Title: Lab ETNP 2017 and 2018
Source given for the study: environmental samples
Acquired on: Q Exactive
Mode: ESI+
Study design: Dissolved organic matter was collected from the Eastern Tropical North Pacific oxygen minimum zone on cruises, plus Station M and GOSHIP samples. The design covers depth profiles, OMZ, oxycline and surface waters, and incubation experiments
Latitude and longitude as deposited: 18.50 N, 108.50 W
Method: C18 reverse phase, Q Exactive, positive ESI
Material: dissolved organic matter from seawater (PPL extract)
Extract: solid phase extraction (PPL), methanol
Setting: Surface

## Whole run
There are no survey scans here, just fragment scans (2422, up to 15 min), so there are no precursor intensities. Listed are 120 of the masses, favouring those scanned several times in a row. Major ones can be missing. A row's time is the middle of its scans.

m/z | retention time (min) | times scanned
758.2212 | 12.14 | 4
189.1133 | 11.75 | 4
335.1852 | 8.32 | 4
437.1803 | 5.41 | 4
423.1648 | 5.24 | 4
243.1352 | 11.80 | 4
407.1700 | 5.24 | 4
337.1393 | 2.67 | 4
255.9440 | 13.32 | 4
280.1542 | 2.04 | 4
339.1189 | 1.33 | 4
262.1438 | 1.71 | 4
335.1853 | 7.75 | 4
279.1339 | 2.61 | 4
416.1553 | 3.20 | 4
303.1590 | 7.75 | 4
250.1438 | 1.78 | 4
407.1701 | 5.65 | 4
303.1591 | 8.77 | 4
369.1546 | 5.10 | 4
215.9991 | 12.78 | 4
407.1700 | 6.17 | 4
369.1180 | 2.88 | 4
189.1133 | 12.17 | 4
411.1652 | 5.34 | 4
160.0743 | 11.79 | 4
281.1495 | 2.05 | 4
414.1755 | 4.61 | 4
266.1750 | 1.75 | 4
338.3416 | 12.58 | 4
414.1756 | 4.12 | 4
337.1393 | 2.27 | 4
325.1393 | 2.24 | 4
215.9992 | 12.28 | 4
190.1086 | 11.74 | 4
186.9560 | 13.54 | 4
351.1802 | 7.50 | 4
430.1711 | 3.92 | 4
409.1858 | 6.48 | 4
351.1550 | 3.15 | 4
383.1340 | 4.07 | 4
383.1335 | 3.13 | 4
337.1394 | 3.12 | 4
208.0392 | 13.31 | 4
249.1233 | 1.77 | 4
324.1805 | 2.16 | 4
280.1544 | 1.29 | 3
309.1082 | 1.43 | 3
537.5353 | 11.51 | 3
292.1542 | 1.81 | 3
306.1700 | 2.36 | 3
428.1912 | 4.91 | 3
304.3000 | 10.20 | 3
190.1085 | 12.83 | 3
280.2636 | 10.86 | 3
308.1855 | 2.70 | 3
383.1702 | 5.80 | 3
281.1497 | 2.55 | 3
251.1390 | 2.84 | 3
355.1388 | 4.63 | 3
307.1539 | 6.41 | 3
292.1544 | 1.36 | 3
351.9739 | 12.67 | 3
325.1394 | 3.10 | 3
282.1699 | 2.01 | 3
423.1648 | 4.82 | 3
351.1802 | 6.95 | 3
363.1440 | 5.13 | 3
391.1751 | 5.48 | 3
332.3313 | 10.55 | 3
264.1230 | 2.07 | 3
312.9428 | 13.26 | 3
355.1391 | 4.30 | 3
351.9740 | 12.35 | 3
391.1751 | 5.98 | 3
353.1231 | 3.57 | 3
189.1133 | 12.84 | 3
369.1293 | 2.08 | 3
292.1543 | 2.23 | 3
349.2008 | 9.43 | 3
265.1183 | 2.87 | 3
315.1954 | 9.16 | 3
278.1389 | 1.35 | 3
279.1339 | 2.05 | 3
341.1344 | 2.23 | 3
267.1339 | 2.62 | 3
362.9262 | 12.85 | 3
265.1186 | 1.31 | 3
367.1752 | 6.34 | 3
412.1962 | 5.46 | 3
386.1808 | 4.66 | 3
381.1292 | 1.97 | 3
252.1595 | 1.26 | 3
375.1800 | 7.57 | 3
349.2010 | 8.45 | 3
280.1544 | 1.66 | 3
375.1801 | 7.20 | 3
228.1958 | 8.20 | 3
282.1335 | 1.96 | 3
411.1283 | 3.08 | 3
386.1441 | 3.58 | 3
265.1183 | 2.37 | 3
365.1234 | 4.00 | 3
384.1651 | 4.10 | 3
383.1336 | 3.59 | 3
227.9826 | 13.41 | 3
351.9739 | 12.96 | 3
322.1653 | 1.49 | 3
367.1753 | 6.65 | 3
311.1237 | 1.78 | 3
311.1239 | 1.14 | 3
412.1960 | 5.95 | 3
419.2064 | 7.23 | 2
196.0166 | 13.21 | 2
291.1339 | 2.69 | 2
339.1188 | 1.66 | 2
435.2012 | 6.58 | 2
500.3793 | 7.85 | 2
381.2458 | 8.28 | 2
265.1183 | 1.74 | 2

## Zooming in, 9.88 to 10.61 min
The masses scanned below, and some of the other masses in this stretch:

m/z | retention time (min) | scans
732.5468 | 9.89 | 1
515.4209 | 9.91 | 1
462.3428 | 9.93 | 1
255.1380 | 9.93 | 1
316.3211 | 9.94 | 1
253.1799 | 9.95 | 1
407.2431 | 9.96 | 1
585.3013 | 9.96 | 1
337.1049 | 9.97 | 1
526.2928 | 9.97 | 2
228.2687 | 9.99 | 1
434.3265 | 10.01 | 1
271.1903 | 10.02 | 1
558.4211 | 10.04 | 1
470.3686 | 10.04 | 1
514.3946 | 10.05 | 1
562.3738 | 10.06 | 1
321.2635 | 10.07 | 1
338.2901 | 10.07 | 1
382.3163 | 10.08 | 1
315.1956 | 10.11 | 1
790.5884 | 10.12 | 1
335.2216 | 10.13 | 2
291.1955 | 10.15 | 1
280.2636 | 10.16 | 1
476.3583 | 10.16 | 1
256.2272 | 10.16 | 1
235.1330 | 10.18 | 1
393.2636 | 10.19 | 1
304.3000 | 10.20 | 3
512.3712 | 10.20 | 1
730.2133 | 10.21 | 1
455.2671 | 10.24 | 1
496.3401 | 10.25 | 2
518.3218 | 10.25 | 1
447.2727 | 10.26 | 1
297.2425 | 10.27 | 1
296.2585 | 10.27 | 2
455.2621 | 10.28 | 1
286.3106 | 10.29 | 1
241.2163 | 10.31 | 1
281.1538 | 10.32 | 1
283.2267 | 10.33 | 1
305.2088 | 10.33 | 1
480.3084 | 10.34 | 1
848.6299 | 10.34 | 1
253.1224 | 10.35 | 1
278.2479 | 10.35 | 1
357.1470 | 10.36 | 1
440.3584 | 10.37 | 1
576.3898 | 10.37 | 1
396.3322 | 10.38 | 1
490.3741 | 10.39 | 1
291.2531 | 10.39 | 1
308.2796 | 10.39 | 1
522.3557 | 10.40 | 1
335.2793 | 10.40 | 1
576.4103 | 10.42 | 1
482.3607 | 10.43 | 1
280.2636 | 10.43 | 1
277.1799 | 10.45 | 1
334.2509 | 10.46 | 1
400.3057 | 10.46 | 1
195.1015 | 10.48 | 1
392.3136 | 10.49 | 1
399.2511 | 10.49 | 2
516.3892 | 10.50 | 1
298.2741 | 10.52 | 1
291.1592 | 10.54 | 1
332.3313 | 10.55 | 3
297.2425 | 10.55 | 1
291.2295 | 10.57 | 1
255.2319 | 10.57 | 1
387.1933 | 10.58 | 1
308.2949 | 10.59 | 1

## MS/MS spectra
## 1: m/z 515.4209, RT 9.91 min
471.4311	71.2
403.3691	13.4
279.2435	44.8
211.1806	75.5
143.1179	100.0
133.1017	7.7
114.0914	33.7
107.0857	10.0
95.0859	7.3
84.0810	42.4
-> Ion C32H55N2O3+, likely [M+H]+ of C32H54N2O3; structure open. Confidence 0.85. Likely class: Prenol lipids.
Peak formulas, by exact mass:
84.0810: C5H10N+
95.0859: C7H11+
107.0857: C8H11+
114.0914: C6H12NO+
133.1017: C10H13+
143.1179: C7H15N2O+
211.1806: C12H23N2O+
279.2435: C17H31N2O+
403.3691: C26H47N2O+
471.4311: C31H55N2O+

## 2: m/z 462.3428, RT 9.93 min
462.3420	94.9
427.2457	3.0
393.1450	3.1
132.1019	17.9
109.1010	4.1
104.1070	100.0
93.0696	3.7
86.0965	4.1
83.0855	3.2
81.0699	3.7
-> [M+H]+ of C24H47NO7; a weak lead is LDGCC 14:0, CCCCCCCCCCCCCC(=O)OCC(O)COC(OCC[N+](C)(C)C)C(=O)[O-] or something close to it. Confidence 0.65.
Peak formulas, by exact mass:
86.0965: C5H12N+
104.1070: C5H14NO+
109.1010: C8H13+
132.1019: C6H14NO2+
462.3420: precursor
Candidates for C24H47NO7 [M+H]+, with the chance of each:
LDGCC 14:0, CCCCCCCCCCCCCC(=O)OCC(O)COC(OCC[N+](C)(C)C)C(=O)[O-]: 44%
something else: 56%

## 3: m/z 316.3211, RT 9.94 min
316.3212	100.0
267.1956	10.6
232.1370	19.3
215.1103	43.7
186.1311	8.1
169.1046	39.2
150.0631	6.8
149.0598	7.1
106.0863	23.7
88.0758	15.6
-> Composition C19H42NO2+; not identified further.

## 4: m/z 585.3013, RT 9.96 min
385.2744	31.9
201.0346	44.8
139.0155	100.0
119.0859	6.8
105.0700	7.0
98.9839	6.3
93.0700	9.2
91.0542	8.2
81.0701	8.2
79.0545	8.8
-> By mass alone: 119.0859 C9H11+, 105.0700 C8H9+, 93.0700 C7H9+, 91.0542 C7H7+, 81.0701 C6H9+, 79.0545 C6H7+. No formula scored well. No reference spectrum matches.

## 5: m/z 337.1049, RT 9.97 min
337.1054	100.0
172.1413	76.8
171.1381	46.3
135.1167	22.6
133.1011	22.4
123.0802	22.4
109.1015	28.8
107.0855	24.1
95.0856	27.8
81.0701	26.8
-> Ion formula probably C18H18NaO5+. A better scan would help confirm this. Confidence 0.72.
Peak formulas, by exact mass:
81.0701: C6H9+
95.0856: C7H11+
107.0855: C8H11+
109.1015: C8H13+
123.0802: C8H11O+
133.1011: C10H13+
135.1167: C10H15+
337.1054: precursor

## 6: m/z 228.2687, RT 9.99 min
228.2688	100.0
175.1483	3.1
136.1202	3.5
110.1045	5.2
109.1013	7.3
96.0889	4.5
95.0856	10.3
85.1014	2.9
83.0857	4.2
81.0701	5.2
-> Composition C15H34N+; not identified further.

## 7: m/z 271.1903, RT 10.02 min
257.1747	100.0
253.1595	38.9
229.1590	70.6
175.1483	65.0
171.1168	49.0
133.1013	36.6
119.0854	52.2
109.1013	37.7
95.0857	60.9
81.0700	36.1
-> Ion C15H27O4+, likely [M+H]+ of C15H26O4; structure open. Confidence 0.87.
Peak formulas, by exact mass:
81.0700: C6H9+
95.0857: C7H11+
109.1013: C8H13+
119.0854: C9H11+
133.1013: C10H13+
171.1168: C13H15+
175.1483: C13H19+
257.1747: C14H25O4+

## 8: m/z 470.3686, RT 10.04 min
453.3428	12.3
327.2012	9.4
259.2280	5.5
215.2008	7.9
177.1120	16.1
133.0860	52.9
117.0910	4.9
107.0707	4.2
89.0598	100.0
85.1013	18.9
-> [M+NH4]+ of C23H48O8; best candidate, uncertain: CCCCCCCCCOCCOCCOCCOCCOCCOCCOCCO. Confidence 0.62. Likely class: Organooxygen compounds.
Peak formulas, by exact mass:
85.1013: C6H13+
89.0598: C4H9O2+
107.0707: C4H11O3+
117.0910: C6H13O2+
133.0860: C6H13O3+
177.1120: C8H17O4+
215.2008: C13H27O2+
327.2012: C14H31O8+
453.3428: C23H49O8+
Candidates for C23H48O8 [M+NH4]+, with the chance of each:
CCCCCCCCCOCCOCCOCCOCCOCCOCCOCCO: 62%
something else: 38%

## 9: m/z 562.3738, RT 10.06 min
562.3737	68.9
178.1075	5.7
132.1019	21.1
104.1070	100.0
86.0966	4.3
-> [M+H]+ of C32H51NO7; a weak lead is LDGCC 22:6, CCC=CCC=CCC=CCC=CCC=CCC=CCCC(=O)OCC(O)COC(OCC[N+](C)(C)C)C(=O)[O-] or something close to it. Confidence 0.66. Likely class: Glycerolipids.
Peak formulas, by exact mass:
86.0966: C5H12N+
104.1070: C5H14NO+
132.1019: C6H14NO2+
178.1075: C7H16NO4+
562.3737: precursor

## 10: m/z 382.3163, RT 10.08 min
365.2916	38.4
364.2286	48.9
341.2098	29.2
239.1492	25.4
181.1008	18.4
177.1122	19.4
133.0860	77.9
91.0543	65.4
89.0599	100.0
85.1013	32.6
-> Ion formula probably C19H44NO6+. Confidence 0.82.
Peak formulas, by exact mass:
85.1013: C6H13+
89.0599: C4H9O2+
91.0543: C7H7+
133.0860: C6H13O3+
177.1122: C8H17O4+
239.1492: C10H23O6+
Candidates for C19H40O6 [M+NH4]+, with the chance of each:
3,6,9,12,15-Pentaoxatetracosan-1-ol, CCCCCCCCCOCCOCCOCCOCCOCCO: 20%
something else: 80%

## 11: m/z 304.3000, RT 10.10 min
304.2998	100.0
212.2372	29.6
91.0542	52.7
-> [M]+ of C21H38N: Benzododecinium, CCCCCCCCCCCC[N+](C)(C)Cc1ccccc1, or an isomer much like it. Confidence 0.97. Likely class: Benzene and substituted derivatives.
Peak formulas, by exact mass:
91.0542: C7H7+
212.2372: C14H30N+
304.2998: precursor

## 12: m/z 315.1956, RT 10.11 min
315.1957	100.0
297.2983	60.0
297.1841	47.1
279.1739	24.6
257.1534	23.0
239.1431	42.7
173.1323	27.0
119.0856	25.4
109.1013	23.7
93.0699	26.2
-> Composition C20H27O3+; not identified further. Confidence 1.00.
Peak formulas, by exact mass:
93.0699: C7H9+
109.1013: C8H13+
119.0856: C9H11+
173.1323: C13H17+
239.1431: C17H19O+
257.1534: C17H21O2+
279.1739: C20H23O+
297.1841: C20H25O2+
315.1957: precursor

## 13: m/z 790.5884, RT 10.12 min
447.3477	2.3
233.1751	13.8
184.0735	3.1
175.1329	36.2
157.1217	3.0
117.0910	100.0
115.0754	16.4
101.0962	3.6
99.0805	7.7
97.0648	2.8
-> Likely CC(O)COC(C)COC(C)COC(C)COC(C)COC(C)COC(C)COC(C)COC(C)COC(C)COC(C)COC(C)COC(C)CO (C39H80O14, [M+NH4]+). Confidence 0.76. Likely class: Organooxygen compounds.
Peak formulas, by exact mass:
99.0805: C6H11O+
115.0754: C6H11O2+
117.0910: C6H13O2+
175.1329: C9H19O3+
233.1751: C12H25O4+
Candidates for C39H80O14 [M+NH4]+, with the chance of each:
CC(O)COC(C)COC(C)COC(C)COC(C)COC(C)COC(C)COC(C)COC(C)COC(C)COC(C)COC(C)COC(C)CO: 76%
something else: 24%

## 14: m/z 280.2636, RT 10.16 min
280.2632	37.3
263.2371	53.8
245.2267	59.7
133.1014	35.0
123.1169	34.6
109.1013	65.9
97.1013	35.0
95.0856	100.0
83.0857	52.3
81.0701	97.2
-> Likely the lipid FA 18:2 amide (C18H33NO, [M+H]+). Confidence 0.78.
Peak formulas, by exact mass:
81.0701: C6H9+
83.0857: C6H11+
95.0856: C7H11+
97.1013: C7H13+
109.1013: C8H13+
123.1169: C9H15+
133.1014: C10H13+
245.2267: C18H29+
263.2371: C18H31O+
280.2632: precursor

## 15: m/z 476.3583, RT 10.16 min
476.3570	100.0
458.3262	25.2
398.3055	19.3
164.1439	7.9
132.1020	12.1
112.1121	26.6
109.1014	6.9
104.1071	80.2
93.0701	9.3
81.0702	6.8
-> Ion formula probably C25H50NO7+. A better scan would help confirm this. Confidence 0.69.
Peak formulas, by exact mass:
81.0702: C6H9+
93.0701: C7H9+
104.1071: C5H14NO+
109.1014: C8H13+
112.1121: C7H14N+
132.1020: C6H14NO2+
164.1439: C11H18N+
476.3570: precursor
Candidates for C25H49NO7 [M+H]+, with the chance of each:
CCCCCCCCCCCCCCC(=O)OCC(O)COC(OCC[N+](C)(C)C)C(=O)[O-]: 17%
something else: 83%

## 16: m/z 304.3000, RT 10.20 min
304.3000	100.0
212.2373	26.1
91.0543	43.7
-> [M]+ of C21H38N: Benzododecinium, CCCCCCCCCCCC[N+](C)(C)Cc1ccccc1, or an isomer much like it. Confidence 0.97. Likely class: Benzene and substituted derivatives.
Peak formulas, by exact mass:
91.0543: C7H7+
212.2373: C14H30N+
304.3000: precursor

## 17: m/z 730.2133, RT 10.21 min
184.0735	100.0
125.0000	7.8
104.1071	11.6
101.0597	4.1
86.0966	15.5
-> By mass alone: 104.1071 C5H14NO+, 86.0966 C5H12N+. No formula scored well. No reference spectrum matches.

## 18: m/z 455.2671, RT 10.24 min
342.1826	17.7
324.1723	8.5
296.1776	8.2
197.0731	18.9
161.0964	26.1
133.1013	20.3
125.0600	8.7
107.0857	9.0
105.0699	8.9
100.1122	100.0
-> By mass alone: 133.1013 C10H13+, 125.0600 C7H9O2+, 107.0857 C8H11+, 105.0699 C8H9+, 100.1122 C6H14N+. No formula scored well. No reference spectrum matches.

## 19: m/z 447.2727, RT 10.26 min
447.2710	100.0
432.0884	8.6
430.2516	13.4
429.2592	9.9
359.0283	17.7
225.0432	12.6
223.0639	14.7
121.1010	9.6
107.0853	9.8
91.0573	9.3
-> Reads as siloxane background ion. Confidence 0.95.

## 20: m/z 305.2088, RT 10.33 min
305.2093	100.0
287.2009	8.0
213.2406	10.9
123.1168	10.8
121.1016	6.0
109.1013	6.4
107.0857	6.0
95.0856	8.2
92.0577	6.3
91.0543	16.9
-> By mass alone: 123.1168 C9H15+, 121.1016 C9H13+, 109.1013 C8H13+, 107.0857 C8H11+, 95.0856 C7H11+, 91.0543 C7H7+. No formula scored well. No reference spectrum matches.

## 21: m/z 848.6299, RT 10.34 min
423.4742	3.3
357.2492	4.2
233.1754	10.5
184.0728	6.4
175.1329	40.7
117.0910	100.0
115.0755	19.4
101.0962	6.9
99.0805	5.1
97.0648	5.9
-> Likely CC(O)COC(C)COC(C)COC(C)COC(C)COC(C)COC(C)COC(C)COC(C)COC(C)COC(C)COC(C)COC(C)COC(C)CO (C42H86O15, [M+NH4]+). Confidence 0.77. Likely class: Organooxygen compounds.
Peak formulas, by exact mass:
97.0648: C6H9O+
99.0805: C6H11O+
101.0962: C6H13O+
115.0755: C6H11O2+
117.0910: C6H13O2+
175.1329: C9H19O3+
233.1754: C12H25O4+
Candidates for C42H86O15 [M+NH4]+, with the chance of each:
CC(O)COC(C)COC(C)COC(C)COC(C)COC(C)COC(C)COC(C)COC(C)COC(C)COC(C)COC(C)COC(C)COC(C)CO: 77%
something else: 23%

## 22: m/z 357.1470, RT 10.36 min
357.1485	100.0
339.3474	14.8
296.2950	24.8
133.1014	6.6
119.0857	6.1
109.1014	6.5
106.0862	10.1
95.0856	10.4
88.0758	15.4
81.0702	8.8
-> By mass alone: 133.1014 C10H13+, 119.0857 C9H11+, 109.1014 C8H13+, 106.0862 C4H12NO2+, 95.0856 C7H11+, 88.0758 C4H10NO+, 81.0702 C6H9+. No formula scored well. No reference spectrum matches.

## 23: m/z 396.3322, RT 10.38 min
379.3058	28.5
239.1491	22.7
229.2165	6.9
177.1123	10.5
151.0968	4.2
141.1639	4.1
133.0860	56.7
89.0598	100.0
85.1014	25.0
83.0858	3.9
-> [M+NH4]+ of C20H42O6; a weak lead is 2-[2-[2-[2-(2-decoxyethoxy)ethoxy]ethoxy]ethoxy]ethanol, CCCCCCCCCCOCCOCCOCCOCCOCCO or something close to it. Confidence 0.51. Likely class: Organooxygen compounds.
Peak formulas, by exact mass:
85.1014: C6H13+
89.0598: C4H9O2+
133.0860: C6H13O3+
141.1639: C10H21+
151.0968: C6H15O4+
177.1123: C8H17O4+
239.1491: C10H23O6+
379.3058: C20H43O6+

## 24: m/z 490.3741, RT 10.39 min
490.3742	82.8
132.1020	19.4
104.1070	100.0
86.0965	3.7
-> Likely LDGCC 16:0, CCCCCCCCCCCCCCCC(=O)OCC(O)COC(OCC[N+](C)(C)C)C(=O)[O-] or a close isomer (C26H51NO7, [M+H]+). Confidence 0.84.
Peak formulas, by exact mass:
104.1070: C5H14NO+
132.1020: C6H14NO2+
490.3742: precursor

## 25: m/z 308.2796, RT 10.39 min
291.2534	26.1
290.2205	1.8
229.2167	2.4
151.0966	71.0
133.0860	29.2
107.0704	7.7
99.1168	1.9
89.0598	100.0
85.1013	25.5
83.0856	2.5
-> [M+NH4]+ of C16H34O4; a weak lead is 2-[2-(2-decoxyethoxy)ethoxy]ethanol, CCCCCCCCCCOCCOCCOCCO or something close to it. Confidence 0.56. Likely class: Organooxygen compounds.
Peak formulas, by exact mass:
85.1013: C6H13+
107.0704: C4H11O3+
151.0966: C6H15O4+
291.2534: C16H35O4+

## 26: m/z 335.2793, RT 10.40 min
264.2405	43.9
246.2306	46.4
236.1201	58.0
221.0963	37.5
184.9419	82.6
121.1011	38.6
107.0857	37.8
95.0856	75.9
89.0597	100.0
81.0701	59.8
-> [M+H]+ of C18H38O5; a weak lead is 2-[2-[2-(2-decoxyethoxy)ethoxy]ethoxy]ethanol, CCCCCCCCCCOCCOCCOCCOCCO or something close to it. Confidence 0.50. Likely class: Organooxygen compounds.
Peak formulas, by exact mass:
81.0701: C6H9+
95.0856: C7H11+
107.0857: C8H11+
121.1011: C9H13+
Candidates for C18H38O5 [M+H]+, with the chance of each:
2-[2-[2-(2-decoxyethoxy)ethoxy]ethoxy]ethanol, CCCCCCCCCCOCCOCCOCCOCCO: 32%
something else: 68%

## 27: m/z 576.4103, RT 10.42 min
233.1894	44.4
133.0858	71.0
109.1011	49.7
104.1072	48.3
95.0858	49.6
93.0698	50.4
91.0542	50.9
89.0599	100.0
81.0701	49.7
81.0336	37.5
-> Composition C30H58NO9+; not identified further. A better scan would help confirm this. Confidence 0.96.
Peak formulas, by exact mass:
81.0336: C5H5O+
81.0701: C6H9+
89.0599: C4H9O2+
91.0542: C7H7+
93.0698: C7H9+
95.0858: C7H11+
109.1011: C8H13+
133.0858: C6H13O3+
233.1894: C16H25O+

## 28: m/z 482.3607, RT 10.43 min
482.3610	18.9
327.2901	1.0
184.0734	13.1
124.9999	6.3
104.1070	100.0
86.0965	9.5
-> Likely the lipid LPC O-16:0 (C24H52NO6P, [M+H]+). Confidence 0.84.
Peak formulas, by exact mass:
86.0965: C5H12N+
104.1070: C5H14NO+
124.9999: C2H6O4P+
184.0734: C5H15NO4P+
482.3610: precursor

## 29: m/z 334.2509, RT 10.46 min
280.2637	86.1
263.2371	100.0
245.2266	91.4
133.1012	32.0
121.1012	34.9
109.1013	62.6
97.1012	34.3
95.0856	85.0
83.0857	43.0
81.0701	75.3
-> By mass alone: 133.1012 C10H13+, 121.1012 C9H13+, 109.1013 C8H13+, 97.1012 C7H13+, 95.0856 C7H11+, 83.0857 C6H11+, 81.0701 C6H9+. No formula scored well. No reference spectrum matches.

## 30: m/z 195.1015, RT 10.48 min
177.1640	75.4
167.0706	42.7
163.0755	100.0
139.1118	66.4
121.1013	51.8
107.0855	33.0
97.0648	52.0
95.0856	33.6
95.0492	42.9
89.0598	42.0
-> Ion C11H15O3+, likely [M+H]+ of C11H14O3; structure open. Confidence 0.83.
Peak formulas, by exact mass:
95.0492: C6H7O+
95.0856: C7H11+
97.0648: C6H9O+
107.0855: C8H11+
121.1013: C9H13+
139.1118: C9H15O+
163.0755: C10H11O2+
167.0706: C9H11O3+

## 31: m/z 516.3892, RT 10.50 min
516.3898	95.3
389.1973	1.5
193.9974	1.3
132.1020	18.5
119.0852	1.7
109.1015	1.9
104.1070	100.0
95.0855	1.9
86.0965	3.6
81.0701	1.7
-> [M+H]+ of C28H53NO7; a weak lead is LDGCC 18:1, CCCCCCCCC=CCCCCCCCC(=O)OCC(O)COC(OCC[N+](C)(C)C)C(=O)[O-] or something close to it. Confidence 0.63.
Peak formulas, by exact mass:
104.1070: C5H14NO+
132.1020: C6H14NO2+
516.3898: precursor

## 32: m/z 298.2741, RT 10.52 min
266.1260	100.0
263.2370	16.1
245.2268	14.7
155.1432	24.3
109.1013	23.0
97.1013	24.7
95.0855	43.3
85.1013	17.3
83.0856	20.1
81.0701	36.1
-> Composition C18H36NO2+; not identified further. Confidence 1.00. Likely class: Fatty Acyls.
Peak formulas, by exact mass:
81.0701: C6H9+
83.0856: C6H11+
85.1013: C6H13+
95.0855: C7H11+
97.1013: C7H13+
109.1013: C8H13+
155.1432: C10H19O+
245.2268: C18H29+
263.2370: C18H31O+
Candidates for C18H35NO2 [M+H]+, with the chance of each:
CCCCCCCCCC(=O)CCCCCCCC(N)=O (in silico): 17%
8-(3-octyloxiran-2-yl)octanamide, CCCCCCCCC1OC1CCCCCCCC(N)=O: 4%
something else: 79%

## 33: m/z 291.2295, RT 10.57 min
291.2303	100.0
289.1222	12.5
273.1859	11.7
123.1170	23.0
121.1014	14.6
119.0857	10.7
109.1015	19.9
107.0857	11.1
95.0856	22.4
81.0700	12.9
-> Ion C17H32NaO2+, likely [M+Na]+ of C17H32O2; structure open. Another ion of the same compound would help confirm this. Confidence 0.82.
Peak formulas, by exact mass:
81.0700: C6H9+
95.0856: C7H11+
107.0857: C8H11+
109.1015: C8H13+
119.0857: C9H11+
121.1014: C9H13+
123.1170: C9H15+
291.2303: precursor

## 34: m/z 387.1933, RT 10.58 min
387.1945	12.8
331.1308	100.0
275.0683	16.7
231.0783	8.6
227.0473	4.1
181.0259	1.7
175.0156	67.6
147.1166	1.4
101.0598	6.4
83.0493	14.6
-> Mass differences fit C4H8 to 331.1308. Ranked ion formulas (unconfirmed): C19H32O6P+ 0.56; C24H28NaO3+ 0.08. If C19H32O6P+: assigned ions: 331.1308 C15H24O6P+, 275.0683 C11H16O6P+, 231.0783 C10H16O4P+, 227.0473 C10H12O4P+, 175.0156 C6H8O4P+, 101.0598 C5H9O2+, 83.0493 C5H7O+. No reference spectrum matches.

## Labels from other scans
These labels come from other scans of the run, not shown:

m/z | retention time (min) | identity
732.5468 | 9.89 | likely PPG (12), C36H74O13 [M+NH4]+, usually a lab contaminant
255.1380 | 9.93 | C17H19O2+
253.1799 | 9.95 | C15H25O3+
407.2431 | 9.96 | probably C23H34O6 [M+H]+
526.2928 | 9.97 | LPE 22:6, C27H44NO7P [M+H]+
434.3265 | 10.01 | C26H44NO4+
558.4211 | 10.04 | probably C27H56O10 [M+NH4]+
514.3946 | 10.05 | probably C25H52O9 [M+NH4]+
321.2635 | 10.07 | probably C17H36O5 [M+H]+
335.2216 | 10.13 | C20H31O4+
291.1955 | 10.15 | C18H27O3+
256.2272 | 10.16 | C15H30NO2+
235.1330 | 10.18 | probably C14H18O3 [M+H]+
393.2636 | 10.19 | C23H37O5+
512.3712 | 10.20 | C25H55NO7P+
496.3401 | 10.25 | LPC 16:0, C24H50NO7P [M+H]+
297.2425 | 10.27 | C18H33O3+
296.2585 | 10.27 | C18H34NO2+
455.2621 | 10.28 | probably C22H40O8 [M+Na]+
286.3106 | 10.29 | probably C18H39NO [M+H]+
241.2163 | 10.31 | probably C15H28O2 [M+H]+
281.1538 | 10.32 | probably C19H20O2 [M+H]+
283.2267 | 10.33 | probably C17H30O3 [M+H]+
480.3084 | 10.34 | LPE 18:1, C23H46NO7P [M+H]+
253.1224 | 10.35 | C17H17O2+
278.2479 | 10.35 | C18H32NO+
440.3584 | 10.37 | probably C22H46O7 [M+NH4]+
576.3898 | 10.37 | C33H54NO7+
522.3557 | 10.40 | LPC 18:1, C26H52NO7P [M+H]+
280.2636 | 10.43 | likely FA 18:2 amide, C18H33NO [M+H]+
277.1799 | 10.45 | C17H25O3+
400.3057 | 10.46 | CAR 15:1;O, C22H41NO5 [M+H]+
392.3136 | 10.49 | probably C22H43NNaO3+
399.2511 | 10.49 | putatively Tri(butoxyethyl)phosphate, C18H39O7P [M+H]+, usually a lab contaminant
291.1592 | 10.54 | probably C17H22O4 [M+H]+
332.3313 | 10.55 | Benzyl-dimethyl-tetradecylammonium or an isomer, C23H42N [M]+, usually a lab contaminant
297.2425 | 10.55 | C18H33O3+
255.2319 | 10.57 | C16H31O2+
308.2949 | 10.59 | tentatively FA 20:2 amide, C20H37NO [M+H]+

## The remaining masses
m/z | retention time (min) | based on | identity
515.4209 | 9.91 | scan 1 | probably C32H54N2O3 [M+H]+
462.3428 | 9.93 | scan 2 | tentatively LDGCC 14:0 or an isomer, C24H47NO7 [M+H]+
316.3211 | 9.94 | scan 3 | probably C19H42NO2+
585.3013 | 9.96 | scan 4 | unassigned
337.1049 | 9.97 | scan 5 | tentatively C18H18NaO5+
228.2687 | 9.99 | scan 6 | probably C15H34N+
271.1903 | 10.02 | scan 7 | probably C15H26O4 [M+H]+
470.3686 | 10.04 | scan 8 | tentatively CCCCCCCCCOCCOCCOCCOCCOCCOCCOCCO, C23H48O8 [M+NH4]+, usually a lab contaminant
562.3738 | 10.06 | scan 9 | tentatively LDGCC 22:6 or an isomer, C32H51NO7 [M+H]+
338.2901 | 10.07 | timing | probably [M+NH4]+ of the molecule that gives 321.2635 (C17H36O5)
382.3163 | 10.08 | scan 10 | tentatively C19H44NO6+
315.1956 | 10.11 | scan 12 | C20H27O3+
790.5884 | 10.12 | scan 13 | likely CC(O)COC(C)COC(C)COC(C)COC(C)COC(C)COC(C)COC(C)COC(C)COC(C)COC(C)COC(C)COC(C)CO, C39H80O14 [M+NH4]+, usually a lab contaminant
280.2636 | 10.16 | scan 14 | likely FA 18:2 amide, C18H33NO [M+H]+
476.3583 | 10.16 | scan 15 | tentatively C25H50NO7+
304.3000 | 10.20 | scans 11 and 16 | Benzododecinium or an isomer, C21H38N [M]+, usually a lab contaminant
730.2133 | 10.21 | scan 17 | unassigned
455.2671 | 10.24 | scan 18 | unassigned
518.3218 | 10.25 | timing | probably [M+Na]+ of the molecule that gives 496.3401 (LPC 16:0)
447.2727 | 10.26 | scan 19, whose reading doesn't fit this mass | unassigned
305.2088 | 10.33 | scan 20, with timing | probably [M+Na]+ of the molecule that gives 283.2267 (C17H30O3)
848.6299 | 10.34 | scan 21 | likely CC(O)COC(C)COC(C)COC(C)COC(C)COC(C)COC(C)COC(C)COC(C)COC(C)COC(C)COC(C)COC(C)COC(C)CO, C42H86O15 [M+NH4]+, usually a lab contaminant
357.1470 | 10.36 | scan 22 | unassigned
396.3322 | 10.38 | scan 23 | tentatively 2-[2-[2-[2-(2-decoxyethoxy)ethoxy]ethoxy]ethoxy]ethanol or an isomer, C20H42O6 [M+NH4]+, usually a lab contaminant
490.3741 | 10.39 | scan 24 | likely LDGCC 16:0 or an isomer, C26H51NO7 [M+H]+
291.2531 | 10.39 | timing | probably [M+H]+ of the molecule that gives 308.2796 (tentatively 2-[2-(2-decoxyethoxy)ethoxy]ethanol or an isomer), usually a lab contaminant
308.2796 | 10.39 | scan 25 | tentatively 2-[2-(2-decoxyethoxy)ethoxy]ethanol or an isomer, C16H34O4 [M+NH4]+, usually a lab contaminant
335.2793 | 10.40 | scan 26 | tentatively 2-[2-[2-(2-decoxyethoxy)ethoxy]ethoxy]ethanol or an isomer, C18H38O5 [M+H]+, usually a lab contaminant
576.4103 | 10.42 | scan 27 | probably C30H58NO9+
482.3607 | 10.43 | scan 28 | likely LPC O-16:0, C24H52NO6P [M+H]+
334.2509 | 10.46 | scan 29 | unassigned
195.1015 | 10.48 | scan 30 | probably C11H14O3 [M+H]+
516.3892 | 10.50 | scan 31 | tentatively LDGCC 18:1 or an isomer, C28H53NO7 [M+H]+
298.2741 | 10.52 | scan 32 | C18H36NO2+
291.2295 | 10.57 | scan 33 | probably C17H32O2 [M+Na]+
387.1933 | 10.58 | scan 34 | unassigned

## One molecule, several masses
- At 10.07 min, 2 masses probably come from one molecule, C17H36O5: 321.2635 [M+H]+ and 338.2901 [M+NH4]+.
- At 10.25 min, 2 masses probably come from one molecule, LPC 16:0 (C24H50NO7P): 496.3401 [M+H]+ and 518.3218 [M+Na]+.
- At 10.33 min, 2 masses probably come from one molecule, C17H30O3: 283.2267 [M+H]+ and 305.2088 [M+Na]+.
- At 10.39 min, 2 masses probably come from one molecule, tentatively 2-[2-(2-decoxyethoxy)ethoxy]ethanol or an isomer (C16H34O4), usually a lab contaminant: 308.2796 [M+NH4]+ and 291.2531 [M+H]+.